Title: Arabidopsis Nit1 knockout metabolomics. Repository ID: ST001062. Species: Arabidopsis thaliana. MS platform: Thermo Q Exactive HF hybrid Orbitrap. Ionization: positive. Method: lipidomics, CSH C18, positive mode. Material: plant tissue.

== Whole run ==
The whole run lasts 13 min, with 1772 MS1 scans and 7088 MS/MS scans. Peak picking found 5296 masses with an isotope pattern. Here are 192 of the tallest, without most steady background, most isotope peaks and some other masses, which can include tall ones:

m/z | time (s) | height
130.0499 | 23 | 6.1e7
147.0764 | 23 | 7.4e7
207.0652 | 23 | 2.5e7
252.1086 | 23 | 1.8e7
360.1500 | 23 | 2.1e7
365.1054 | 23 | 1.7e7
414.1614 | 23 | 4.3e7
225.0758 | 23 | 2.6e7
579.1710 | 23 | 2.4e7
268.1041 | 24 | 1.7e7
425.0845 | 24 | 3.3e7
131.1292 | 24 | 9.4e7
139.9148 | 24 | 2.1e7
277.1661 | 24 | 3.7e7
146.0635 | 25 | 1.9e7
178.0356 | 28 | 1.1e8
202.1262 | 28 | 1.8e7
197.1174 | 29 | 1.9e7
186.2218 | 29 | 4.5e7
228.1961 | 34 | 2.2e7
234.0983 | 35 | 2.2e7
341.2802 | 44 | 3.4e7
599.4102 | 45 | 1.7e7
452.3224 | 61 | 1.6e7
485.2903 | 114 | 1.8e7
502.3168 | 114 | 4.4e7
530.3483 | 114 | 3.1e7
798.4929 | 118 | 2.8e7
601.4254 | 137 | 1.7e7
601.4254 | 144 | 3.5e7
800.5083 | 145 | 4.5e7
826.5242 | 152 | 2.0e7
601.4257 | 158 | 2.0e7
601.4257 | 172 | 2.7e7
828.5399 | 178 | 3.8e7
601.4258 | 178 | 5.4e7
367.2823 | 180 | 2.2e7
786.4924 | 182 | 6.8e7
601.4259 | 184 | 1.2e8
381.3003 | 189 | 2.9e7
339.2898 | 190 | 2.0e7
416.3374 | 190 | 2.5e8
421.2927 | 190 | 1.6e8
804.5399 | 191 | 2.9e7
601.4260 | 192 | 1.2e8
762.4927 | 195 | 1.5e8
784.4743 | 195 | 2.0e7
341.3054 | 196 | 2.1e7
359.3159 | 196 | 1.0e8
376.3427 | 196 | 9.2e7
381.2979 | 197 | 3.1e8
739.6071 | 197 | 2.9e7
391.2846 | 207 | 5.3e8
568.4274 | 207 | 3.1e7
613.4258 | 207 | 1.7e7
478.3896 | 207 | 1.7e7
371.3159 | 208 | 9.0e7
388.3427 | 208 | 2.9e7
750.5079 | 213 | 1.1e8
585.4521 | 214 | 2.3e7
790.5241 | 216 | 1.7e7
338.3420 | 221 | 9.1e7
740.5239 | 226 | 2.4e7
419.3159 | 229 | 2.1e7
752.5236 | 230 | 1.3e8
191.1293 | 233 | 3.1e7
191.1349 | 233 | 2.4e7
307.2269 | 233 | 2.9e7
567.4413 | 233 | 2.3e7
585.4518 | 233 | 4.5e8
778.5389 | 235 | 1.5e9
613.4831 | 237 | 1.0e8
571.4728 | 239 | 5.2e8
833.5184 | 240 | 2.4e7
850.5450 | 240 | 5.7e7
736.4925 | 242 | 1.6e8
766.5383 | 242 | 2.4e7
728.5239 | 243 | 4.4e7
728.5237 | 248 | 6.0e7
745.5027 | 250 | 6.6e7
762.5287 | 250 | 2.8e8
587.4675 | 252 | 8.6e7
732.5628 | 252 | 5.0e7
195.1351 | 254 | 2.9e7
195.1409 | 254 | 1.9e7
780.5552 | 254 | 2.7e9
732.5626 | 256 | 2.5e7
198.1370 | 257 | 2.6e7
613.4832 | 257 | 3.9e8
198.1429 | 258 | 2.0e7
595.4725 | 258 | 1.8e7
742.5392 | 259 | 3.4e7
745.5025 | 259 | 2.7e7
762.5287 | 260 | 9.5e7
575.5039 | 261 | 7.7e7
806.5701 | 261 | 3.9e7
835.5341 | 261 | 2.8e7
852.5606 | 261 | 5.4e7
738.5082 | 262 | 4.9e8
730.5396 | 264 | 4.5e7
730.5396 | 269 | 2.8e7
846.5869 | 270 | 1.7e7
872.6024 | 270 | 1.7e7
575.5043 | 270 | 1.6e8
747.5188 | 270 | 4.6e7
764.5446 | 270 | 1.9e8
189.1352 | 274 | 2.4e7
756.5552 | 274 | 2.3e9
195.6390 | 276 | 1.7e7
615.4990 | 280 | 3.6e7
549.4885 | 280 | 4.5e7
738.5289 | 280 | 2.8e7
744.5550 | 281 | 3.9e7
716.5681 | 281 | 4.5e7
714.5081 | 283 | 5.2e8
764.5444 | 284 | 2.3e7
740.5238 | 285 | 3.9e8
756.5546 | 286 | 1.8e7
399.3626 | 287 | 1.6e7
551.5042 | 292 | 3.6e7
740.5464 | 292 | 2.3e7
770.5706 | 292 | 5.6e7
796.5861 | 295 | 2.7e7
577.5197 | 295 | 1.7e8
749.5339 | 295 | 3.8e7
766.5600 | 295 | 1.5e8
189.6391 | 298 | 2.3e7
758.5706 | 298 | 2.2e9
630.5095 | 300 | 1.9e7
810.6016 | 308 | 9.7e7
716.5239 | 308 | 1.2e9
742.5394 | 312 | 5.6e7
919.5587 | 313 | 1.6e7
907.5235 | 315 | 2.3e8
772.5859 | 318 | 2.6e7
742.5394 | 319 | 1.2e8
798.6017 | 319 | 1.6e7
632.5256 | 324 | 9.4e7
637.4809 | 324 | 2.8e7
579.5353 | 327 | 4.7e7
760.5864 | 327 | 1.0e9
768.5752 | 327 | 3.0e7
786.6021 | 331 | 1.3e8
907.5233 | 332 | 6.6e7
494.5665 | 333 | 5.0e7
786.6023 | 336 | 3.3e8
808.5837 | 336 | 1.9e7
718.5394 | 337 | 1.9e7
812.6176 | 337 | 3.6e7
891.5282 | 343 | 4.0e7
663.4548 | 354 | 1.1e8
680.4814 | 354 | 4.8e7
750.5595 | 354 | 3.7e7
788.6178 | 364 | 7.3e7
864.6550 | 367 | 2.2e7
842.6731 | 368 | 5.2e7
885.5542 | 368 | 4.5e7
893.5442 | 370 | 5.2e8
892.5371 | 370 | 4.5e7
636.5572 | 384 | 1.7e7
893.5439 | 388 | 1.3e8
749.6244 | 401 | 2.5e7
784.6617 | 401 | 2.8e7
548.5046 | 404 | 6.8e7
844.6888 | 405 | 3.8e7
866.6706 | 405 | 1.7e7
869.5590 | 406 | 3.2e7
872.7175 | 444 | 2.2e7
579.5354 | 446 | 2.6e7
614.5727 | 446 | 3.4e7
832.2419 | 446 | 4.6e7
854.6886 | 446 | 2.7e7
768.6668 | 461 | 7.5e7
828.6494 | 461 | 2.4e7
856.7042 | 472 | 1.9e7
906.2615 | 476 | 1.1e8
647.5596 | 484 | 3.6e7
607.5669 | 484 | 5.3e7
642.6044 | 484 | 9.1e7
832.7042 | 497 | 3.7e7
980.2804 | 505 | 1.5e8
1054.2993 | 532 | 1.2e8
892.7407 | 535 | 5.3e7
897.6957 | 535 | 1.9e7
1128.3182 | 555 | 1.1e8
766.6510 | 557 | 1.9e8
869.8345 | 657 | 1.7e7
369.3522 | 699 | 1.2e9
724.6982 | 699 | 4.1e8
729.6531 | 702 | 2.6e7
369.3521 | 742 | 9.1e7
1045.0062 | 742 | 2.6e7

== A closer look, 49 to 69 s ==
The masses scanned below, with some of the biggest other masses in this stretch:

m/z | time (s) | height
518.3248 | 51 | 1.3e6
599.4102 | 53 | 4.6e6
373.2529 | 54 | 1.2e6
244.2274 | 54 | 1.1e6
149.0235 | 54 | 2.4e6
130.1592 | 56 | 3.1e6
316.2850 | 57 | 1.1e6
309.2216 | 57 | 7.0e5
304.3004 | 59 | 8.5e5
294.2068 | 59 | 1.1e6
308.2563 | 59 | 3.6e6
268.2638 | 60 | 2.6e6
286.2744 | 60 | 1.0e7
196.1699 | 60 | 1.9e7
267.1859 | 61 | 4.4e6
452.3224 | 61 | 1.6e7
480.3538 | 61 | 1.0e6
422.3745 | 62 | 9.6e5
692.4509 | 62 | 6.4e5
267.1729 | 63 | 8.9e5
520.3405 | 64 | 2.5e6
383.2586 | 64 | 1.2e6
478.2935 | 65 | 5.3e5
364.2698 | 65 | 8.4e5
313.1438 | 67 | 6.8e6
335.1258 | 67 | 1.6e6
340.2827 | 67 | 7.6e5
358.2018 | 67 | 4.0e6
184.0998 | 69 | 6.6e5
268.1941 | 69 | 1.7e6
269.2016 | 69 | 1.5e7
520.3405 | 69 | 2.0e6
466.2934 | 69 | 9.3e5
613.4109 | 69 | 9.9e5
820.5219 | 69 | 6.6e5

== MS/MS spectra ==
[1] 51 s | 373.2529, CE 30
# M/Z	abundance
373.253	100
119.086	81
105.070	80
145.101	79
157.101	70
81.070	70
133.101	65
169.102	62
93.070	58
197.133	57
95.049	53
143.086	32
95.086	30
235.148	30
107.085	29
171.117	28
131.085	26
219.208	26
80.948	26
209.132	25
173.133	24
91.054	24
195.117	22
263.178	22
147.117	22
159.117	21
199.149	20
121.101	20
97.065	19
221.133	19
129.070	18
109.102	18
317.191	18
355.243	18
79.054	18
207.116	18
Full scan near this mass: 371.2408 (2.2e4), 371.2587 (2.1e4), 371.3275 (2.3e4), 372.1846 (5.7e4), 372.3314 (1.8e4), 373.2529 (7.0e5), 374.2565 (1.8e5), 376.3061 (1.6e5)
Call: Level 4: C27H33O+.
Peaks: 79.054 C6H7+ | 81.070 C6H9+ | 91.054 C7H7+ | 93.070 C7H9+ | 95.049 C6H7O+ | 95.086 C7H11+ | 97.065 C6H9O+ | 105.070 C8H9+ | 107.085 C8H11+ | 109.102 C8H13+ | 119.086 C9H11+ | 121.101 C9H13+ | 129.070 C10H9+ | 131.085 C10H11+ | 133.101 C10H13+ | 143.086 C11H11+ | 145.101 C11H13+ | 147.117 C11H15+ | 157.101 C12H13+ | 159.117 C12H15+ | 169.102 C13H13+ | 171.117 C13H15+ | 173.133 C13H17+ | 195.117 C15H15+ | 197.133 C15H17+ | 199.149 C15H19+ | 207.116 C16H15+ | 209.132 C16H17+ | 221.133 C17H17+ | 235.148 C18H19+ | 317.191 C23H25O+ | 355.243 C27H31+ | 373.253 C27H33O+ (precursor)

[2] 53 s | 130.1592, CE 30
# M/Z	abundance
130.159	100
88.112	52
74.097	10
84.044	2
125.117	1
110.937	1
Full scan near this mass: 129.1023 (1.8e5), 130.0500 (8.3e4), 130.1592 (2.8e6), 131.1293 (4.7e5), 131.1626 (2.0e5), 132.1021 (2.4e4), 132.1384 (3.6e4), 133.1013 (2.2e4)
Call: Composition C8H20N+; not identified further. Estimated probability 1.00. Class: Organonitrogen compounds.
Peaks: 74.097 C4H12N+ | 88.112 C5H14N+ | 130.159 C8H20N+ (precursor)

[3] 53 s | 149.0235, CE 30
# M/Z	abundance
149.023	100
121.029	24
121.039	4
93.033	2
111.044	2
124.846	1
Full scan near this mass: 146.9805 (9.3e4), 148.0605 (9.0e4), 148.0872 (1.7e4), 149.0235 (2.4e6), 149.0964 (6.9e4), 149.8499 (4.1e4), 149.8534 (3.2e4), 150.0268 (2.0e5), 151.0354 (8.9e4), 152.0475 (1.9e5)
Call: Composition C8H5O3+; not identified further. Estimated probability 1.00.
Peaks: 93.033 C6H5O+ | 121.029 C7H5O2+ | 149.023 C8H5O3+ (precursor)

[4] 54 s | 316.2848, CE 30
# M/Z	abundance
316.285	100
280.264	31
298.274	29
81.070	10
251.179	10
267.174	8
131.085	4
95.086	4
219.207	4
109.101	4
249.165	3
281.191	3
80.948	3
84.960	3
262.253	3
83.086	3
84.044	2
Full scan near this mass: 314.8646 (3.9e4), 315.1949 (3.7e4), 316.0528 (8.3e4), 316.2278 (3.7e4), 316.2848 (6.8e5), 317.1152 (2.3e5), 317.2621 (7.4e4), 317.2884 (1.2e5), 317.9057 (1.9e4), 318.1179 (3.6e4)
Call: C18H38NO3+; most likely C18H37NO3 as [M+H]+. No structure assigned. Estimated probability 0.85.
Peaks: 81.070 C6H9+ | 83.086 C6H11+ | 84.044 C4H6NO+ | 95.086 C7H11+ | 109.101 C8H13+ | 131.085 C10H11+ | 262.253 C18H32N+ | 280.264 C18H34NO+ | 298.274 C18H36NO2+ | 316.285 C18H38NO3+ (precursor)
Structure candidates for C18H37NO3 [M+H]+, most likely first: Prosopine, CC(O)CCCCCCCCCCC1CCC(O)C(CO)N1 (0.29) | none of these (0.71)

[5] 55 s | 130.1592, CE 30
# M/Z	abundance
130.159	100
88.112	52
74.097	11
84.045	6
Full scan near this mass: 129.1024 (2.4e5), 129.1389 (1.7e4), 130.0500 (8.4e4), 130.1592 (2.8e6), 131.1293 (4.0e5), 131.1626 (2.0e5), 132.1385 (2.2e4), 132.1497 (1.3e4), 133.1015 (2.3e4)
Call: Composition C8H20N+; not identified further. Estimated probability 1.00. Class: Organonitrogen compounds.
Peaks: 74.097 C4H12N+ | 88.112 C5H14N+ | 130.159 C8H20N+ (precursor)

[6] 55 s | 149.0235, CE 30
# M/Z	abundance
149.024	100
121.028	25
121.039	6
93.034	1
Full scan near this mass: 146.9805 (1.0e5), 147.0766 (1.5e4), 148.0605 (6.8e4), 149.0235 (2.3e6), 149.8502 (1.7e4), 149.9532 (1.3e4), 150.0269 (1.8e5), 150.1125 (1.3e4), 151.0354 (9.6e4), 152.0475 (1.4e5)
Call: Composition C8H5O3+; not identified further. Estimated probability 1.00.
Peaks: 93.034 C6H5O+ | 121.028 C7H5O2+ | 149.024 C8H5O3+ (precursor)

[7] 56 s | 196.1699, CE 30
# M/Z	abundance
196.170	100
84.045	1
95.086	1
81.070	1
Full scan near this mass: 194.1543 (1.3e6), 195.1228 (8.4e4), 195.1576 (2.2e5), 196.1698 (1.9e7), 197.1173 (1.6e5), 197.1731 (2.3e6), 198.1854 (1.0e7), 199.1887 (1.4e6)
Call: Composition C12H22NO+; not identified further. Estimated probability 1.00.
Peaks: 81.070 C6H9+ | 84.045 C4H6NO+ | 95.086 C7H11+ | 196.170 C12H22NO+ (precursor)

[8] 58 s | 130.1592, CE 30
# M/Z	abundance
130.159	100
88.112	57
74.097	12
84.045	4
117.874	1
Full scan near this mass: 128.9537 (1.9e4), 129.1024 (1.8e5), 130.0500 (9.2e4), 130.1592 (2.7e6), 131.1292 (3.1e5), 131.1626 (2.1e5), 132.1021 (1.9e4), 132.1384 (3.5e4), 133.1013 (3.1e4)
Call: Composition C8H20N+; not identified further. Estimated probability 1.00.
Peaks: 74.097 C4H12N+ | 88.112 C5H14N+ | 130.159 C8H20N+ (precursor)

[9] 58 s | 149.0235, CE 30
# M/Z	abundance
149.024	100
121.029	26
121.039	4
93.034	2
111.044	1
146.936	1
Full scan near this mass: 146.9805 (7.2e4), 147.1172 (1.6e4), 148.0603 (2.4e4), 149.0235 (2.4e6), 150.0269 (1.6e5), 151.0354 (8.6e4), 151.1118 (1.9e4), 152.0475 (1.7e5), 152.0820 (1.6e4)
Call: Composition C8H5O3+; not identified further. May be an in-source fragment. Estimated probability 1.00.
Peaks: 93.034 C6H5O+ | 121.029 C7H5O2+ | 149.024 C8H5O3+ (precursor)

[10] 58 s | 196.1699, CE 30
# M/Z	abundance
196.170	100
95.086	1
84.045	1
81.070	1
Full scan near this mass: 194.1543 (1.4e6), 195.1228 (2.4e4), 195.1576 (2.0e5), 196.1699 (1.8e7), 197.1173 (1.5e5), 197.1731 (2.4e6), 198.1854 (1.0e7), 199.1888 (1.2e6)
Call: Composition C12H22NO+; not identified further. Estimated probability 1.00.
Peaks: 81.070 C6H9+ | 84.045 C4H6NO+ | 95.086 C7H11+ | 196.170 C12H22NO+ (precursor)

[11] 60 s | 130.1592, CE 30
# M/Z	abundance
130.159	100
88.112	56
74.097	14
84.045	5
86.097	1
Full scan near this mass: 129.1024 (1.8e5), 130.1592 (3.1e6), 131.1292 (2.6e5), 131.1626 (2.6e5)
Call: Composition C8H20N+; not identified further. Estimated probability 1.00. Class: Organonitrogen compounds.
Peaks: 74.097 C4H12N+ | 88.112 C5H14N+ | 130.159 C8H20N+ (precursor)

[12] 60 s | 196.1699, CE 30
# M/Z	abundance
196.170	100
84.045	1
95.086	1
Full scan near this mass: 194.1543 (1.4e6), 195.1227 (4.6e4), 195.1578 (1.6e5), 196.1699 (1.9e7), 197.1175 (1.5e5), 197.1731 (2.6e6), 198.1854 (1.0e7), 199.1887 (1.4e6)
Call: Composition C12H22NO+; not identified further. Estimated probability 0.99.
Peaks: 84.045 C4H6NO+ | 95.086 C7H11+ | 196.170 C12H22NO+ (precursor)

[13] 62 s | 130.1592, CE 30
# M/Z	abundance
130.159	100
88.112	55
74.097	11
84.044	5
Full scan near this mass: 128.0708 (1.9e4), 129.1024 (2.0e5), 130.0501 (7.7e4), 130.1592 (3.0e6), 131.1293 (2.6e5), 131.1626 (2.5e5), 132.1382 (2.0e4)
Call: Composition C8H20N+; not identified further. Estimated probability 1.00. Class: Organonitrogen compounds.
Peaks: 74.097 C4H12N+ | 88.112 C5H14N+ | 130.159 C8H20N+ (precursor)

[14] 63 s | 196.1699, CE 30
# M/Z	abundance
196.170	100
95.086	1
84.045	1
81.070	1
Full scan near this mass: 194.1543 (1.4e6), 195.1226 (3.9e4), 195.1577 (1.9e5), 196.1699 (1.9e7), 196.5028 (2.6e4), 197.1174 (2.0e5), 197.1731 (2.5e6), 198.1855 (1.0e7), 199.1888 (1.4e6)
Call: Composition C12H22NO+; not identified further. Estimated probability 1.00.
Peaks: 81.070 C6H9+ | 84.045 C4H6NO+ | 95.086 C7H11+ | 196.170 C12H22NO+ (precursor)

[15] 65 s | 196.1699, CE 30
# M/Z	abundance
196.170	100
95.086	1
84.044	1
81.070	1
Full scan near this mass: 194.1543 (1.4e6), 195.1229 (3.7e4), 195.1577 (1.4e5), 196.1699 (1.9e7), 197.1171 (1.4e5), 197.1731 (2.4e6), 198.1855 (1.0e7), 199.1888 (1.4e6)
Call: Composition C12H22NO+; not identified further. Estimated probability 1.00.
Peaks: 81.070 C6H9+ | 84.044 C4H6NO+ | 95.086 C7H11+ | 196.170 C12H22NO+ (precursor)

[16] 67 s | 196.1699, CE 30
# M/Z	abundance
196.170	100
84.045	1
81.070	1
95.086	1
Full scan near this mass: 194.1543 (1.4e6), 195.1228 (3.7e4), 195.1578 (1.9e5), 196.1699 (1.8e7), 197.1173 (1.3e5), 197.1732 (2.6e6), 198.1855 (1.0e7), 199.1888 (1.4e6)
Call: Composition C12H22NO+; not identified further. Estimated probability 1.00.
Peaks: 81.070 C6H9+ | 84.045 C4H6NO+ | 95.086 C7H11+ | 196.170 C12H22NO+ (precursor)

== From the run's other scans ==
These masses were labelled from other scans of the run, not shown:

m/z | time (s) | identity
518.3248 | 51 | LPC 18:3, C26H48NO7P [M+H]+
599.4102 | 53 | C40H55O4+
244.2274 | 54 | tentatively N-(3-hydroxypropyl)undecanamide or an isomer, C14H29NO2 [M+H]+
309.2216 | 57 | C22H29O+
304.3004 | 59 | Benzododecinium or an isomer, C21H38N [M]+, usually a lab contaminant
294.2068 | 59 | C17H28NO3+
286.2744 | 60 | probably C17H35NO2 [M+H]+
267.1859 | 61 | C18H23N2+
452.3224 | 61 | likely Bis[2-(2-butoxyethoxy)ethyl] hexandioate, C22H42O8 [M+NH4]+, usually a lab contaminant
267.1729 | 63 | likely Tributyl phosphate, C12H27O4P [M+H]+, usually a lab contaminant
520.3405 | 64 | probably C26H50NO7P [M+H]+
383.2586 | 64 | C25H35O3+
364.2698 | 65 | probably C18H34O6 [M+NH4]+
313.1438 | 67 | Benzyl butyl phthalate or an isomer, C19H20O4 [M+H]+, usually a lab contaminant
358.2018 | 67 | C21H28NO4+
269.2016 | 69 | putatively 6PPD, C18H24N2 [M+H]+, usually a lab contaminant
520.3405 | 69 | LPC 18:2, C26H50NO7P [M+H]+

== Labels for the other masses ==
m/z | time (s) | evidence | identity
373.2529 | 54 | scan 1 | C27H33O+
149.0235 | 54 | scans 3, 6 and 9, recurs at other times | C8H5O3+ (perhaps background, or a peak's tail)
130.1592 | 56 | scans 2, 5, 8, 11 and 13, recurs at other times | C8H20N+ (perhaps background, or a peak's tail)
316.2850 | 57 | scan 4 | probably C18H37NO3 [M+H]+
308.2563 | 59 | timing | probably [M+Na]+ of the molecule that gives 286.2744 (C17H35NO2)
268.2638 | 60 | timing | probably [M+H-H2O]+ of the molecule that gives 286.2744 (C17H35NO2)
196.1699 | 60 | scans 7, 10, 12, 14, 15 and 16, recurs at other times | C12H22NO+ (perhaps background, or a peak's tail)
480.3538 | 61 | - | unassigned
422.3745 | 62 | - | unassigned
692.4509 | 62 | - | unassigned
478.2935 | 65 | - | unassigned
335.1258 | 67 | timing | probably [M+Na]+ of the molecule that gives 313.1438 (Benzyl butyl phthalate or an isomer), usually a lab contaminant
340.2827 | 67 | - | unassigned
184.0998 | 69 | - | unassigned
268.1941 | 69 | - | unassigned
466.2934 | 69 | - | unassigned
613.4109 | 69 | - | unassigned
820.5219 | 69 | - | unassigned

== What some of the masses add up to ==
- At 60 s, 3 masses probably come from one molecule, C17H35NO2: 286.2744 [M+H]+, 308.2563 [M+Na]+ and 268.2638 [M+H-H2O]+.
- At 67 s, 2 masses probably come from one molecule, Benzyl butyl phthalate or an isomer (C19H20O4), usually a lab contaminant: 313.1438 [M+H]+ and 335.1258 [M+Na]+.